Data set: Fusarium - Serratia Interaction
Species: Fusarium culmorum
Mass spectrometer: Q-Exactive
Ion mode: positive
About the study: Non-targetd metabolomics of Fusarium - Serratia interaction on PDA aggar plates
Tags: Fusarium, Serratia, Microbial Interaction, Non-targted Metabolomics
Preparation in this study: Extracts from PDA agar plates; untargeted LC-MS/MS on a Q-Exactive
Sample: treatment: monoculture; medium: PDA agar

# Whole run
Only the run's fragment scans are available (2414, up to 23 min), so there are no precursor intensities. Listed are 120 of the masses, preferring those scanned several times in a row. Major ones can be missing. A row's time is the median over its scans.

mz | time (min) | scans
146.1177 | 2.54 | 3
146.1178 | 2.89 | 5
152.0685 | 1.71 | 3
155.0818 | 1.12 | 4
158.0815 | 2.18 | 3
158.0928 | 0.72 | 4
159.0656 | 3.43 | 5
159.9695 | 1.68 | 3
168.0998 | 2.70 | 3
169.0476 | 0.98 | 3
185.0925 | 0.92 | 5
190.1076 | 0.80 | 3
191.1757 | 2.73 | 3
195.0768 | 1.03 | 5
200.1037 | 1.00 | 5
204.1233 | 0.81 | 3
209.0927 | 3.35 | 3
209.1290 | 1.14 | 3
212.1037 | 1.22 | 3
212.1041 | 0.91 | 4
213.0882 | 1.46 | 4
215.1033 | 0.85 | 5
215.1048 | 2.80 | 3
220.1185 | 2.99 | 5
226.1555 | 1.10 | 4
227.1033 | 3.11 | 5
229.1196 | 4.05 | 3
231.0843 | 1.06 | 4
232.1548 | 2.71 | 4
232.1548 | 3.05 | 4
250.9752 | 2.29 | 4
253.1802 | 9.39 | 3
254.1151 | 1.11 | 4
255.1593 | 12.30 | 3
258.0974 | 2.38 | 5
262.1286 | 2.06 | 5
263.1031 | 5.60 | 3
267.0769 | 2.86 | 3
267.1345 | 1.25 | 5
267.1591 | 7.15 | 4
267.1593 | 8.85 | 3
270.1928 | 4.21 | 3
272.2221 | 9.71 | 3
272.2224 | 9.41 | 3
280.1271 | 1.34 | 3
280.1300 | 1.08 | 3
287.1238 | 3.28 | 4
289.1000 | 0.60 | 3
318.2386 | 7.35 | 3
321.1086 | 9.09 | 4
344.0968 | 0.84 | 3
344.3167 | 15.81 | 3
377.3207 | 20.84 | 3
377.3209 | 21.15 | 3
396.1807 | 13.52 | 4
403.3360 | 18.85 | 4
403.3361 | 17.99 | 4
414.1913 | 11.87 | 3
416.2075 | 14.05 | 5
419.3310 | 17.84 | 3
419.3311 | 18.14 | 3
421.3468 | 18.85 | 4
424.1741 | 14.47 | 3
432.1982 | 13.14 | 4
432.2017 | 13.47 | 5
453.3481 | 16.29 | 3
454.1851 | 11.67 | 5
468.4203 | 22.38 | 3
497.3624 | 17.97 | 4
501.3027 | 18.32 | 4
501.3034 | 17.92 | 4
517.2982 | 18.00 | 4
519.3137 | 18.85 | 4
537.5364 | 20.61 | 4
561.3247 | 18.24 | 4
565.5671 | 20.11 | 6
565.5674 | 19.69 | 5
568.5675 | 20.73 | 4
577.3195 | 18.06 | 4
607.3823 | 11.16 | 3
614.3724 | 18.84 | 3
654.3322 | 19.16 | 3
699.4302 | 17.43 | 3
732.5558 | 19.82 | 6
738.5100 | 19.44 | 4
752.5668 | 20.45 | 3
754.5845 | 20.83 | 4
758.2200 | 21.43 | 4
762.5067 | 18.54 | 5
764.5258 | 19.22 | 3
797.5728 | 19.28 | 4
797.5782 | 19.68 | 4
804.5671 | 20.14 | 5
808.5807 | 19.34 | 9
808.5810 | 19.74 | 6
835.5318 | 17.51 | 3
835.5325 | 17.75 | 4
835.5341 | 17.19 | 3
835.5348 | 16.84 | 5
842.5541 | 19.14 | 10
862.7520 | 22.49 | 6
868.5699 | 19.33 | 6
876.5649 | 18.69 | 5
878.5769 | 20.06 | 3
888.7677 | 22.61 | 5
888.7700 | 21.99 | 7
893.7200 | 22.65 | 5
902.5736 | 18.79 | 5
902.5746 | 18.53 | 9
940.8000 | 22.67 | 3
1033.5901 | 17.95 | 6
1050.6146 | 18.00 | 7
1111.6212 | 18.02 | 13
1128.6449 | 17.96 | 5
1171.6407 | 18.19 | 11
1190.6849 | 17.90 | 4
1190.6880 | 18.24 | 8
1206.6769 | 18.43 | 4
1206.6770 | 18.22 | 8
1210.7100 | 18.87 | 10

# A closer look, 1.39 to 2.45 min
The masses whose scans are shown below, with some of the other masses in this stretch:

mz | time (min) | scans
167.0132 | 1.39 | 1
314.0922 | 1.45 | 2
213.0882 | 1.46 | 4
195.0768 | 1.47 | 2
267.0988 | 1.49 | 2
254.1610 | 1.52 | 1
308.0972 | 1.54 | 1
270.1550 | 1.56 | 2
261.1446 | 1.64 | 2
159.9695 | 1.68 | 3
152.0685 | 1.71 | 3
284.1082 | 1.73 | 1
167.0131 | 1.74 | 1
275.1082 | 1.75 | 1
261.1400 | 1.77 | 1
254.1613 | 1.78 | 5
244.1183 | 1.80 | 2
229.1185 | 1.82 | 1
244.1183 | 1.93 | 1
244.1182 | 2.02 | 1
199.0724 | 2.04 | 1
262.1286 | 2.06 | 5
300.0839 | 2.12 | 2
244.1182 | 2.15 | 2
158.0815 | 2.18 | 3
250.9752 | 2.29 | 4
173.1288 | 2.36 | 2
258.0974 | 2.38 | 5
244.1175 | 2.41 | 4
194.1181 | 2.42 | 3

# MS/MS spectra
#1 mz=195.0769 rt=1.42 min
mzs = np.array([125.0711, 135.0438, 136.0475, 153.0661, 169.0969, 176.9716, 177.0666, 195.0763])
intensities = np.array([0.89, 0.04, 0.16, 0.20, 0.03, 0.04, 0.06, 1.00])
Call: Composition C9H11N2O3+; not identified further. Confidence 0.98.
Fragment ions: m/z 125.0711 C6H9N2O+ loss of C3H2O2 | m/z 135.0438 C8H7O2+ loss of CH4N2O | m/z 153.0661 C7H9N2O2+ loss of C2H2O | m/z 177.0666 C9H9N2O2+ loss of H2O | m/z 195.0763 precursor

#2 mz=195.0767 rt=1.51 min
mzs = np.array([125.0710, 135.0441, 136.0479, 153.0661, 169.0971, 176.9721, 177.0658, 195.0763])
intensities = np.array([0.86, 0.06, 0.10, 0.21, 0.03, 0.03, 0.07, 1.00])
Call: Composition C9H11N2O3+; not identified further. Confidence 0.98.
Fragment ions: m/z 125.0710 C6H9N2O+ loss of C3H2O2 | m/z 135.0441 C8H7O2+ loss of CH4N2O | m/z 153.0661 C7H9N2O2+ loss of C2H2O | m/z 177.0658 C9H9N2O2+ loss of H2O | m/z 195.0763 precursor

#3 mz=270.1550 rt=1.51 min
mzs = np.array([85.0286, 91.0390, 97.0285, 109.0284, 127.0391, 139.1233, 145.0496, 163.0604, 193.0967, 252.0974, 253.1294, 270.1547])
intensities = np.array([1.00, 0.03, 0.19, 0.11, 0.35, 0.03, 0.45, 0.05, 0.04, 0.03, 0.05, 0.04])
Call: C10H24NO7+; most likely C10H20O7 as [M+NH4]+. No structure assigned. Confidence 0.99.
Fragment ions: m/z 85.0286 C4H5O2+ | m/z 97.0285 C5H5O2+ | m/z 109.0284 C6H5O2+ | m/z 127.0391 C6H7O3+ | m/z 145.0496 C6H9O4+ | m/z 253.1294 C10H21O7+ loss of NH3 | m/z 270.1547 precursor

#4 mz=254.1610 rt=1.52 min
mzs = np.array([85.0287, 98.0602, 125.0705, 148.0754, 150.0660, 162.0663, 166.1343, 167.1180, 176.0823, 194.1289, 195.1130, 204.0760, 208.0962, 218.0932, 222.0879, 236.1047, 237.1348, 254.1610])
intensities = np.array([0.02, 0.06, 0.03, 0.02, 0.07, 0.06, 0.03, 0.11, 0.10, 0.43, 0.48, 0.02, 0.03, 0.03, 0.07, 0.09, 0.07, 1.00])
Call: C11H20N5O2+; most likely C11H19N5O2 as [M+H]+. No structure assigned. Confidence 0.95. Likely class: Carboxylic acids and derivatives.
Fragment ions: m/z 98.0602 C5H8NO+ | m/z 125.0705 C6H9N2O+ | m/z 148.0754 C9H10NO+ | m/z 150.0660 C7H8N3O+ | m/z 162.0663 C8H8N3O+ | m/z 166.1343 C9H16N3+ loss of C2H4N2O2 | m/z 167.1180 C9H15N2O+ loss of C2H5N3O | m/z 176.0823 C9H10N3O+ | m/z 194.1289 C10H16N3O+ loss of CH4N2O | m/z 195.1130 C10H15N2O2+ loss of CH5N3 | m/z 237.1348 C11H17N4O2+ loss of NH3 | m/z 254.1610 precursor
Candidates for C11H19N5O2 [M+H]+, with the chance of each: Verpacamide A, NC(N)=NCCCC1NC(=O)C2CCCN2C1=O: 0.40 | none of these: 0.60

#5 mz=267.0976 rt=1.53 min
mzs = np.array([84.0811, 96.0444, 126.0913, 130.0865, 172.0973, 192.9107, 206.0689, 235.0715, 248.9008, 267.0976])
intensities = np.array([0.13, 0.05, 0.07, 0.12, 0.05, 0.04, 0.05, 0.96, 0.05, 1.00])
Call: Ion formula probably C12H15N2O5+. Confidence 0.59.
Fragment ions: m/z 84.0811 C5H10N+ | m/z 96.0444 C5H6NO+ | m/z 126.0913 C7H12NO+ | m/z 130.0865 C6H12NO2+ | m/z 235.0715 C11H11N2O4+ loss of CH4O | m/z 267.0976 precursor

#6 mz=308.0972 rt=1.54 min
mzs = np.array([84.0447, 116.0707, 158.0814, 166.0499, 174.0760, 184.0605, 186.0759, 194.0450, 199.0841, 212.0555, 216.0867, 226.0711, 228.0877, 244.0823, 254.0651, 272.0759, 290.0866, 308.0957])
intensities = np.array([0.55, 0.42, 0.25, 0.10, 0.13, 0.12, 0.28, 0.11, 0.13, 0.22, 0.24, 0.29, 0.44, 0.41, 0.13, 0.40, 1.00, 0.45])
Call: Composition C11H18NO9+; not identified further. Confidence 0.99.
Fragment ions: m/z 84.0447 C4H6NO+ | m/z 116.0707 C5H10NO2+ | m/z 158.0814 C7H12NO3+ | m/z 166.0499 C8H8NO3+ | m/z 174.0760 C7H12NO4+ | m/z 184.0605 C8H10NO4+ | m/z 186.0759 C8H12NO4+ | m/z 194.0450 C9H8NO4+ | m/z 199.0841 C9H13NO4+• | m/z 212.0555 C9H10NO5+ | m/z 216.0867 C9H14NO5+ loss of C2H4O4 | m/z 226.0711 C10H12NO5+ | m/z 228.0877 C10H14NO5+ loss of CH4O4 | m/z 244.0823 C10H14NO6+ loss of CH2O2 + H2O | m/z 254.0651 C11H12NO6+ loss of 3 H2O | m/z 272.0759 C11H14NO7+ loss of 2 H2O | m/z 290.0866 C11H16NO8+ loss of H2O | m/z 308.0957 precursor

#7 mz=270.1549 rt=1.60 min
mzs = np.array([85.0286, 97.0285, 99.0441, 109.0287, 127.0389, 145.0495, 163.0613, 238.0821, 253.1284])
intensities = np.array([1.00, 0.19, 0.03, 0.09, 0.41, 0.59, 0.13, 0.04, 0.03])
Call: C10H24NO7+; most likely C10H20O7 as [M+NH4]+. No structure assigned. Confidence 0.99. Likely class: Organooxygen compounds.
Fragment ions: m/z 85.0286 C4H5O2+ | m/z 97.0285 C5H5O2+ | m/z 109.0287 C6H5O2+ | m/z 127.0389 C6H7O3+ | m/z 145.0495 C6H9O4+

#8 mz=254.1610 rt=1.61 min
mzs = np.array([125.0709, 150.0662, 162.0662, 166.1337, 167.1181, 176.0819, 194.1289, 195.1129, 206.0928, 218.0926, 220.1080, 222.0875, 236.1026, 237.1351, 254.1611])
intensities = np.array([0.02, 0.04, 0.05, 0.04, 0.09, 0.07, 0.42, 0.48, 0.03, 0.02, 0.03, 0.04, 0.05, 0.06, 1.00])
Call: C11H20N5O2+; most likely C11H19N5O2 as [M+H]+. No structure assigned. Confidence 0.95. Likely class: Carboxylic acids and derivatives.
Fragment ions: m/z 150.0662 C7H8N3O+ | m/z 162.0662 C8H8N3O+ | m/z 166.1337 C9H16N3+ loss of C2H4N2O2 | m/z 167.1181 C9H15N2O+ loss of C2H5N3O | m/z 176.0819 C9H10N3O+ | m/z 194.1289 C10H16N3O+ loss of CH4N2O | m/z 195.1129 C10H15N2O2+ loss of CH5N3 | m/z 237.1351 C11H17N4O2+ loss of NH3 | m/z 254.1611 precursor
Candidates for C11H19N5O2 [M+H]+, with the chance of each: Verpacamide A, NC(N)=NCCCC1NC(=O)C2CCCN2C1=O: 0.40 | none of these: 0.60

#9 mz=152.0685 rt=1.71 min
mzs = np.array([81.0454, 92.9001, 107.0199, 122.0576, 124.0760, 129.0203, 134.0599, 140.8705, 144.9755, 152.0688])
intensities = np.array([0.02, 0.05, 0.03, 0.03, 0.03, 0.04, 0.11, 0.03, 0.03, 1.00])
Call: Precursor loses CH2O to 122.0576. Low-mass fragments fit 81.0454 C4H5N2+.

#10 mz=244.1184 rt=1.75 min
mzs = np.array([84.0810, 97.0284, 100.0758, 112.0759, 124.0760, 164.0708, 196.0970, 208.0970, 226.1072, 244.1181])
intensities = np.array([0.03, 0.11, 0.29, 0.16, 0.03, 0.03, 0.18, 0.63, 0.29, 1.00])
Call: Composition C11H18NO5+; not identified further. Confidence 0.99.
Fragment ions: m/z 84.0810 C5H10N+ | m/z 97.0284 C5H5O2+ | m/z 100.0758 C5H10NO+ | m/z 112.0759 C6H10NO+ | m/z 124.0760 C7H10NO+ | m/z 164.0708 C9H10NO2+ | m/z 196.0970 C10H14NO3+ loss of CH4O2 | m/z 208.0970 C11H14NO3+ loss of 2 H2O | m/z 226.1072 C11H16NO4+ loss of H2O | m/z 244.1181 precursor
Candidates for C11H19NO6 [M+H-H2O]+, with the chance of each: O=C1CCCCN1CC1(O)OC(CO)C(O)C1O (in silico): 0.09 | O=C1CCCCN1CC1(O)OCC(O)C(O)C1O (in silico): 0.04 | none of these: 0.87

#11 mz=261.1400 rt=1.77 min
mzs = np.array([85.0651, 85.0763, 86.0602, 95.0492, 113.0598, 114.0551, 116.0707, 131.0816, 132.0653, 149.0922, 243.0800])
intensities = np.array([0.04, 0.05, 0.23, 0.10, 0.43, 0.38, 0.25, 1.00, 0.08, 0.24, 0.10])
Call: Low-mass fragments fit 131.0816 C5H11N2O2+, 116.0707 C5H10NO2+, 114.0551 C5H8NO2+, 86.0602 C4H8NO+.

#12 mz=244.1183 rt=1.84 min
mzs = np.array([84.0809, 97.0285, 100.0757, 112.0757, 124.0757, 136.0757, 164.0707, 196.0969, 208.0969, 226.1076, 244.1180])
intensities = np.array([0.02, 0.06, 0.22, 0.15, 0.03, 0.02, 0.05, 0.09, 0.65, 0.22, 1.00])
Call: Composition C11H18NO5+; not identified further. Confidence 0.99.
Fragment ions: m/z 97.0285 C5H5O2+ | m/z 100.0757 C5H10NO+ | m/z 112.0757 C6H10NO+ | m/z 124.0757 C7H10NO+ | m/z 164.0707 C9H10NO2+ | m/z 196.0969 C10H14NO3+ loss of CH4O2 | m/z 208.0969 C11H14NO3+ loss of 2 H2O | m/z 226.1076 C11H16NO4+ loss of H2O | m/z 244.1180 precursor

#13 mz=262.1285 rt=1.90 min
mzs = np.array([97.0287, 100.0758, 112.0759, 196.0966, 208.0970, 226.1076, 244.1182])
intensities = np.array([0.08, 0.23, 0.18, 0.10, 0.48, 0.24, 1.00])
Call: C11H20NO6+; most likely C11H19NO6 as [M+H]+. No structure assigned. Confidence 0.98. Likely class: Organooxygen compounds.
Fragment ions: m/z 97.0287 C5H5O2+ | m/z 100.0758 C5H10NO+ | m/z 112.0759 C6H10NO+ | m/z 196.0966 C10H14NO3+ | m/z 208.0970 C11H14NO3+ loss of 3 H2O | m/z 226.1076 C11H16NO4+ loss of 2 H2O | m/z 244.1182 C11H18NO5+ loss of H2O
Candidates for C11H19NO6 [M+H]+, with the chance of each: O=C1CCCCN1CC1(O)OC(CO)C(O)C1O (in silico): 0.12 | CC1CCC(=O)N1CC1(O)OCC(O)C(O)C1O: 0.07 | O=C1CCCCN1CC1(O)OCC(O)C(O)C1O (in silico): 0.05 | O=C1CCCCN1C1OC(CO)C(O)C(O)C1O: 0.05 | none of these: 0.71

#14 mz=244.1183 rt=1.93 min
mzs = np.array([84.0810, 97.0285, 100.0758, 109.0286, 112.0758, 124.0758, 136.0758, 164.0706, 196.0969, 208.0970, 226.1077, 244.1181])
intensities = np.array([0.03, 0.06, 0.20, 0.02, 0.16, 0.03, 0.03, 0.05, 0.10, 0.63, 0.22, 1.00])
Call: Composition C11H18NO5+; not identified further. Confidence 0.99.
Fragment ions: m/z 84.0810 C5H10N+ | m/z 97.0285 C5H5O2+ | m/z 100.0758 C5H10NO+ | m/z 112.0758 C6H10NO+ | m/z 124.0758 C7H10NO+ | m/z 136.0758 C8H10NO+ | m/z 164.0706 C9H10NO2+ | m/z 196.0969 C10H14NO3+ loss of CH4O2 | m/z 208.0970 C11H14NO3+ loss of 2 H2O | m/z 226.1077 C11H16NO4+ loss of H2O | m/z 244.1181 precursor

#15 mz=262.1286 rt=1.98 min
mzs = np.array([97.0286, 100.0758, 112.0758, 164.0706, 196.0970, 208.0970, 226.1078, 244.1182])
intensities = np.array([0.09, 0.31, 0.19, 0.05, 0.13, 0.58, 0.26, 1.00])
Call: C11H20NO6+; most likely C11H19NO6 as [M+H]+. No structure assigned. Confidence 0.98.
Fragment ions: m/z 97.0286 C5H5O2+ | m/z 100.0758 C5H10NO+ | m/z 112.0758 C6H10NO+ | m/z 164.0706 C9H10NO2+ | m/z 196.0970 C10H14NO3+ | m/z 208.0970 C11H14NO3+ loss of 3 H2O | m/z 226.1078 C11H16NO4+ loss of 2 H2O | m/z 244.1182 C11H18NO5+ loss of H2O
Candidates for C11H19NO6 [M+H]+, with the chance of each: O=C1CCCCN1CC1(O)OC(CO)C(O)C1O (in silico): 0.12 | CC1CCC(=O)N1CC1(O)OCC(O)C(O)C1O: 0.07 | O=C1CCCCN1CC1(O)OCC(O)C(O)C1O (in silico): 0.05 | O=C1CCCCN1C1OC(CO)C(O)C(O)C1O: 0.05 | none of these: 0.71

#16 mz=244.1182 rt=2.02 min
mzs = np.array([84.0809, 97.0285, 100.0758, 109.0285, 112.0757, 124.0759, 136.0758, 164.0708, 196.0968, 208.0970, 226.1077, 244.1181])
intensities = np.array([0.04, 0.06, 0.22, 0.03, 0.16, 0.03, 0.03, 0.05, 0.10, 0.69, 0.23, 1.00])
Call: Composition C11H18NO5+; not identified further. Confidence 0.99. Likely class: Organooxygen compounds.
Fragment ions: m/z 84.0809 C5H10N+ | m/z 97.0285 C5H5O2+ | m/z 100.0758 C5H10NO+ | m/z 112.0757 C6H10NO+ | m/z 124.0759 C7H10NO+ | m/z 136.0758 C8H10NO+ | m/z 164.0708 C9H10NO2+ | m/z 196.0968 C10H14NO3+ loss of CH4O2 | m/z 208.0970 C11H14NO3+ loss of 2 H2O | m/z 226.1077 C11H16NO4+ loss of H2O | m/z 244.1181 precursor

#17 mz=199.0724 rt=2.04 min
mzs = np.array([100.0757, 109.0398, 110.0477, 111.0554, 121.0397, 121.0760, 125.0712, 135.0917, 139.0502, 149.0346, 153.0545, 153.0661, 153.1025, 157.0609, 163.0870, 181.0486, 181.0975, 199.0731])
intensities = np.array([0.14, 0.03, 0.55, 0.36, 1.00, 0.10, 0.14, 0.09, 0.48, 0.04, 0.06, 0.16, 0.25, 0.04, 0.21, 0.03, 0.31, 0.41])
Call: Ion formula probably C8H11N2O4+. Confidence 0.57.
Fragment ions: m/z 100.0757 C5H10NO+ loss of C3HNO3 | m/z 110.0477 C5H6N2O+• | m/z 111.0554 C5H7N2O+ loss of C3H4O3 | m/z 121.0397 C6H5N2O+ loss of C2H6O3 | m/z 121.0760 C7H9N2+ loss of CH2O4 | m/z 125.0712 C6H9N2O+ loss of C2H2O3 | m/z 139.0502 C6H7N2O2+ loss of C2H4O2 | m/z 153.0661 C7H9N2O2+ loss of CH2O2 | m/z 199.0731 precursor

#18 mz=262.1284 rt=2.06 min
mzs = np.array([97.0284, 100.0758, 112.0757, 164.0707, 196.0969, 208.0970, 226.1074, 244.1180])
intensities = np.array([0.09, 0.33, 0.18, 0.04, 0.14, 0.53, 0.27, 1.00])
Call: C11H20NO6+; most likely C11H19NO6 as [M+H]+. No structure assigned. Confidence 0.98.
Fragment ions: m/z 97.0284 C5H5O2+ | m/z 100.0758 C5H10NO+ | m/z 112.0757 C6H10NO+ | m/z 164.0707 C9H10NO2+ | m/z 196.0969 C10H14NO3+ | m/z 208.0970 C11H14NO3+ loss of 3 H2O | m/z 226.1074 C11H16NO4+ loss of 2 H2O | m/z 244.1180 C11H18NO5+ loss of H2O
Candidates for C11H19NO6 [M+H]+, with the chance of each: O=C1CCCCN1CC1(O)OC(CO)C(O)C1O (in silico): 0.12 | CC1CCC(=O)N1CC1(O)OCC(O)C(O)C1O: 0.07 | O=C1CCCCN1CC1(O)OCC(O)C(O)C1O (in silico): 0.05 | O=C1CCCCN1C1OC(CO)C(O)C(O)C1O: 0.05 | none of these: 0.71

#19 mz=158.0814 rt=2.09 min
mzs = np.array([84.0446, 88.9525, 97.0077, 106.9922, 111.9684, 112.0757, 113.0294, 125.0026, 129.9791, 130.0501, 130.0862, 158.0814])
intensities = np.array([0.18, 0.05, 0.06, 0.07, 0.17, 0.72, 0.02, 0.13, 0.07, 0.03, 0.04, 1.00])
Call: [M+H]+ of C7H11NO3: N-acetylproline, CC(=O)N1CCCC1C(=O)O. Confidence 0.91.
Fragment ions: m/z 84.0446 C4H6NO+ loss of C3H6O2 | m/z 112.0757 C6H10NO+ loss of CH2O2 | m/z 130.0862 C6H12NO2+ loss of CO | m/z 158.0814 precursor
Candidates for C7H11NO3 [M+H]+, with the chance of each: N-acetylproline, CC(=O)N1CCCC1C(=O)O: 0.91 | none of these: 0.09

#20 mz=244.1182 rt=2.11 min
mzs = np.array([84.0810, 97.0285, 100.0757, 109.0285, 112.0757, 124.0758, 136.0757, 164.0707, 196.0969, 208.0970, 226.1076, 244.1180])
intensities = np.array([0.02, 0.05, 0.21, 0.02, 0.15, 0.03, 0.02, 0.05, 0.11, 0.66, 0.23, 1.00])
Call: Composition C11H18NO5+; not identified further. Confidence 0.99.
Fragment ions: m/z 97.0285 C5H5O2+ | m/z 100.0757 C5H10NO+ | m/z 112.0757 C6H10NO+ | m/z 124.0758 C7H10NO+ | m/z 164.0707 C9H10NO2+ | m/z 196.0969 C10H14NO3+ loss of CH4O2 | m/z 208.0970 C11H14NO3+ loss of 2 H2O | m/z 226.1076 C11H16NO4+ loss of H2O | m/z 244.1180 precursor

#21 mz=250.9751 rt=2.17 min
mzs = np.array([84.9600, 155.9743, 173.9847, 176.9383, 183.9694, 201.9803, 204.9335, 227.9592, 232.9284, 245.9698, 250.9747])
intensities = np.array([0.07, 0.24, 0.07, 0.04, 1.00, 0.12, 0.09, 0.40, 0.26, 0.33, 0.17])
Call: Reads as iron adduct ion (FeC5H10N3O3Cl+). Confidence 0.69.

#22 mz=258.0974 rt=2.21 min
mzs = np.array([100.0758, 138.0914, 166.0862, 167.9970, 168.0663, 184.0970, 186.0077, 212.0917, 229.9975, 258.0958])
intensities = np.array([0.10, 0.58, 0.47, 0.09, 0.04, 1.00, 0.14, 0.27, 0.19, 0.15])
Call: C11H16NO6+; most likely C11H15NO6 as [M+H]+. No structure assigned. Confidence 0.87.
Fragment ions: m/z 100.0758 C5H10NO+ | m/z 138.0914 C8H12NO+ | m/z 166.0862 C9H12NO2+ loss of C2H4O4 | m/z 184.0970 C9H14NO3+ loss of C2H2O3 | m/z 212.0917 C10H14NO4+ loss of CH2O2 | m/z 258.0958 precursor
Candidates for C11H15NO6 [M+H]+, with the chance of each: 2-(3,4-dimethyl-2,5-dioxopyrrolidin-1-yl)pentanedioic acid, CC1C(=O)N(C(CCC(=O)O)C(=O)O)C(=O)C1C: 0.12 | 2-(4-methyl-2,6-dioxopiperidin-1-yl)pentanedioic acid, CC1CC(=O)N(C(CCC(=O)O)C(=O)O)C(=O)C1: 0.10 | O=C(O)C(=O)CCCCN1C(=O)CCC1C(=O)O (in silico): 0.06 | none of these: 0.72

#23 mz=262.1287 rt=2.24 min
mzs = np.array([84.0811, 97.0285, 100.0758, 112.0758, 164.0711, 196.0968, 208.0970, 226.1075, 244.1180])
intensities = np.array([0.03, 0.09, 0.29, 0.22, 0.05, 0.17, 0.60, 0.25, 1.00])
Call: C11H20NO6+; most likely C11H19NO6 as [M+H]+. No structure assigned. Confidence 0.98.
Fragment ions: m/z 97.0285 C5H5O2+ | m/z 100.0758 C5H10NO+ | m/z 112.0758 C6H10NO+ | m/z 164.0711 C9H10NO2+ | m/z 196.0968 C10H14NO3+ | m/z 208.0970 C11H14NO3+ loss of 3 H2O | m/z 226.1075 C11H16NO4+ loss of 2 H2O | m/z 244.1180 C11H18NO5+ loss of H2O
Candidates for C11H19NO6 [M+H]+, with the chance of each: O=C1CCCCN1CC1(O)OC(CO)C(O)C1O (in silico): 0.12 | CC1CCC(=O)N1CC1(O)OCC(O)C(O)C1O: 0.07 | O=C1CCCCN1CC1(O)OCC(O)C(O)C1O (in silico): 0.05 | O=C1CCCCN1C1OC(CO)C(O)C(O)C1O: 0.05 | none of these: 0.71

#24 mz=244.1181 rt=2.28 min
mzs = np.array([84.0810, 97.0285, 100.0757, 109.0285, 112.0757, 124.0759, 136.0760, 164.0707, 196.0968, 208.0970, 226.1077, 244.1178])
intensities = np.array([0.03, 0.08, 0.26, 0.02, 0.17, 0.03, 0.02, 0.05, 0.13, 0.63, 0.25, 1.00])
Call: Composition C11H18NO5+; not identified further. Confidence 0.99.
Fragment ions: m/z 84.0810 C5H10N+ | m/z 97.0285 C5H5O2+ | m/z 100.0757 C5H10NO+ | m/z 112.0757 C6H10NO+ | m/z 124.0759 C7H10NO+ | m/z 164.0707 C9H10NO2+ | m/z 196.0968 C10H14NO3+ loss of CH4O2 | m/z 208.0970 C11H14NO3+ loss of 2 H2O | m/z 226.1077 C11H16NO4+ loss of H2O | m/z 244.1178 precursor

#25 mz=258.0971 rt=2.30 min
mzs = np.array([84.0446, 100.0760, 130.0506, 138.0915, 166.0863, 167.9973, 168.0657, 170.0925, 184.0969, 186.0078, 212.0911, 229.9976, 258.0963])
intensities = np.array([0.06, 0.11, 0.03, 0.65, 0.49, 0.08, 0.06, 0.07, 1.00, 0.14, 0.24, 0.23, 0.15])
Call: C11H16NO6+; most likely C11H15NO6 as [M+H]+. No structure assigned. Confidence 0.87.
Fragment ions: m/z 84.0446 C4H6NO+ | m/z 100.0760 C5H10NO+ | m/z 138.0915 C8H12NO+ | m/z 166.0863 C9H12NO2+ loss of C2H4O4 | m/z 168.0657 C8H10NO3+ loss of C3H6O3 | m/z 184.0969 C9H14NO3+ loss of C2H2O3 | m/z 212.0911 C10H14NO4+ loss of CH2O2 | m/z 258.0963 precursor
Candidates for C11H15NO6 [M+H]+, with the chance of each: 2-(3,4-dimethyl-2,5-dioxopyrrolidin-1-yl)pentanedioic acid, CC1C(=O)N(C(CCC(=O)O)C(=O)O)C(=O)C1C: 0.12 | 2-(4-methyl-2,6-dioxopiperidin-1-yl)pentanedioic acid, CC1CC(=O)N(C(CCC(=O)O)C(=O)O)C(=O)C1: 0.10 | O=C(O)C(=O)CCCCN1C(=O)CCC1C(=O)O (in silico): 0.06 | none of these: 0.72

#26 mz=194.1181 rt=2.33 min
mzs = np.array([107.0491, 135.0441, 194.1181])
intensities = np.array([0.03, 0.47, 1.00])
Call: Composition C11H16NO2+; not identified further. Confidence 0.99.
Fragment ions: m/z 107.0491 C7H7O+ loss of C4H9NO | m/z 135.0441 C8H7O2+ loss of C3H9N | m/z 194.1181 precursor

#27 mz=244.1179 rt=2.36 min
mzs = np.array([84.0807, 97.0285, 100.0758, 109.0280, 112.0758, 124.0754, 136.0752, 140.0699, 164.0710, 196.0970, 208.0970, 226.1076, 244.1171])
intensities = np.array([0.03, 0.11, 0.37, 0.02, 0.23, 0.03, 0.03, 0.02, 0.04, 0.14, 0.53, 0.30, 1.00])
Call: Composition C11H18NO5+; not identified further. Confidence 0.99.
Fragment ions: m/z 84.0807 C5H10N+ | m/z 97.0285 C5H5O2+ | m/z 100.0758 C5H10NO+ | m/z 112.0758 C6H10NO+ | m/z 124.0754 C7H10NO+ | m/z 136.0752 C8H10NO+ | m/z 164.0710 C9H10NO2+ | m/z 196.0970 C10H14NO3+ loss of CH4O2 | m/z 208.0970 C11H14NO3+ loss of 2 H2O | m/z 226.1076 C11H16NO4+ loss of H2O | m/z 244.1171 precursor
Candidates for C11H19NO6 [M+H-H2O]+, with the chance of each: O=C1CCCCN1CC1(O)OC(CO)C(O)C1O (in silico): 0.09 | O=C1CCCCN1CC1(O)OCC(O)C(O)C1O (in silico): 0.04 | none of these: 0.87

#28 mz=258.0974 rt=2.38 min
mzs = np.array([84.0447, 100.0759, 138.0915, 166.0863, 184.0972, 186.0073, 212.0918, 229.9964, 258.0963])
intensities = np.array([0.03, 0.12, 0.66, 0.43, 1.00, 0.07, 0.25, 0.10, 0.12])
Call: C11H16NO6+; most likely C11H15NO6 as [M+H]+. No structure assigned. Confidence 0.89.
Fragment ions: m/z 100.0759 C5H10NO+ | m/z 138.0915 C8H12NO+ | m/z 166.0863 C9H12NO2+ loss of C2H4O4 | m/z 184.0972 C9H14NO3+ loss of C2H2O3 | m/z 212.0918 C10H14NO4+ loss of CH2O2 | m/z 258.0963 precursor
Candidates for C11H15NO6 [M+H]+, with the chance of each: 2-(3,4-dimethyl-2,5-dioxopyrrolidin-1-yl)pentanedioic acid, CC1C(=O)N(C(CCC(=O)O)C(=O)O)C(=O)C1C: 0.12 | 2-(4-methyl-2,6-dioxopiperidin-1-yl)pentanedioic acid, CC1CC(=O)N(C(CCC(=O)O)C(=O)O)C(=O)C1: 0.10 | O=C(O)C(=O)CCCCN1C(=O)CCC1C(=O)O (in silico): 0.06 | none of these: 0.72

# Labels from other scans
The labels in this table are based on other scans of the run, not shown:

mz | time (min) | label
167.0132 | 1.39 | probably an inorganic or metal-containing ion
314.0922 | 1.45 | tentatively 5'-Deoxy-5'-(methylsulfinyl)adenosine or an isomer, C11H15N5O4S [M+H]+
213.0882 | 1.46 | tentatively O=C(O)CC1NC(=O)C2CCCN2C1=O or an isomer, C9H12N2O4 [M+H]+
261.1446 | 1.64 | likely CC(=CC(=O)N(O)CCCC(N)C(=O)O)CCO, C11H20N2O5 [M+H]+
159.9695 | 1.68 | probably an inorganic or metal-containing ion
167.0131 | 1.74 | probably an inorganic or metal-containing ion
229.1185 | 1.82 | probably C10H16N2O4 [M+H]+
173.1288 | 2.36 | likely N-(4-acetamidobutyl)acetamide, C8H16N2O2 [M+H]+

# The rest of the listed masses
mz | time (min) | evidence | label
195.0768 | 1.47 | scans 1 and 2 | C9H11N2O3+
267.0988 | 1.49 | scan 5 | tentatively C12H15N2O5+
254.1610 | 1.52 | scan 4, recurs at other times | probably C11H19N5O2 [M+H]+ (perhaps background, or a peak's tail)
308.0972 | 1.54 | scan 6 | C11H18NO9+
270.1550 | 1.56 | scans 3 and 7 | probably C10H20O7 [M+NH4]+
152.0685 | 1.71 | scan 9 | not assigned
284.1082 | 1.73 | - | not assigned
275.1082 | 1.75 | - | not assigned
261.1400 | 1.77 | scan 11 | not assigned
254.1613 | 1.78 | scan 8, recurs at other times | probably C11H19N5O2 [M+H]+ (perhaps background, or a peak's tail)
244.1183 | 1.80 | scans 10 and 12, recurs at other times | C11H18NO5+ (perhaps background, or a peak's tail)
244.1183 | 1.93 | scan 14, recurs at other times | C11H18NO5+ (perhaps background, or a peak's tail)
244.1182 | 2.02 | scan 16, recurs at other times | C11H18NO5+ (perhaps background, or a peak's tail)
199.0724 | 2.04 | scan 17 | tentatively C8H11N2O4+
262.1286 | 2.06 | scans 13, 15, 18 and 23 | probably C11H19NO6 [M+H]+
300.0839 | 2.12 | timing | probably [M+K]+ of the molecule that gives 262.1286 (C11H19NO6)
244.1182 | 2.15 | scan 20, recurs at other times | C11H18NO5+ (perhaps background, or a peak's tail)
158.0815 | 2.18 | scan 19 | N-acetylproline, C7H11NO3 [M+H]+
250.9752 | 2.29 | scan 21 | probably an iron adduct ion
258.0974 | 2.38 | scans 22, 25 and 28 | probably C11H15NO6 [M+H]+
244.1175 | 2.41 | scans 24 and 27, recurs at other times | C11H18NO5+ (perhaps background, or a peak's tail)
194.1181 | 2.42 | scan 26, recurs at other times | C11H16NO2+ (perhaps background, or a peak's tail)

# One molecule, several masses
- At 2.06 min, 2 masses probably come from one molecule, C11H19NO6: 262.1286 [M+H]+ and 300.0839 [M+K]+.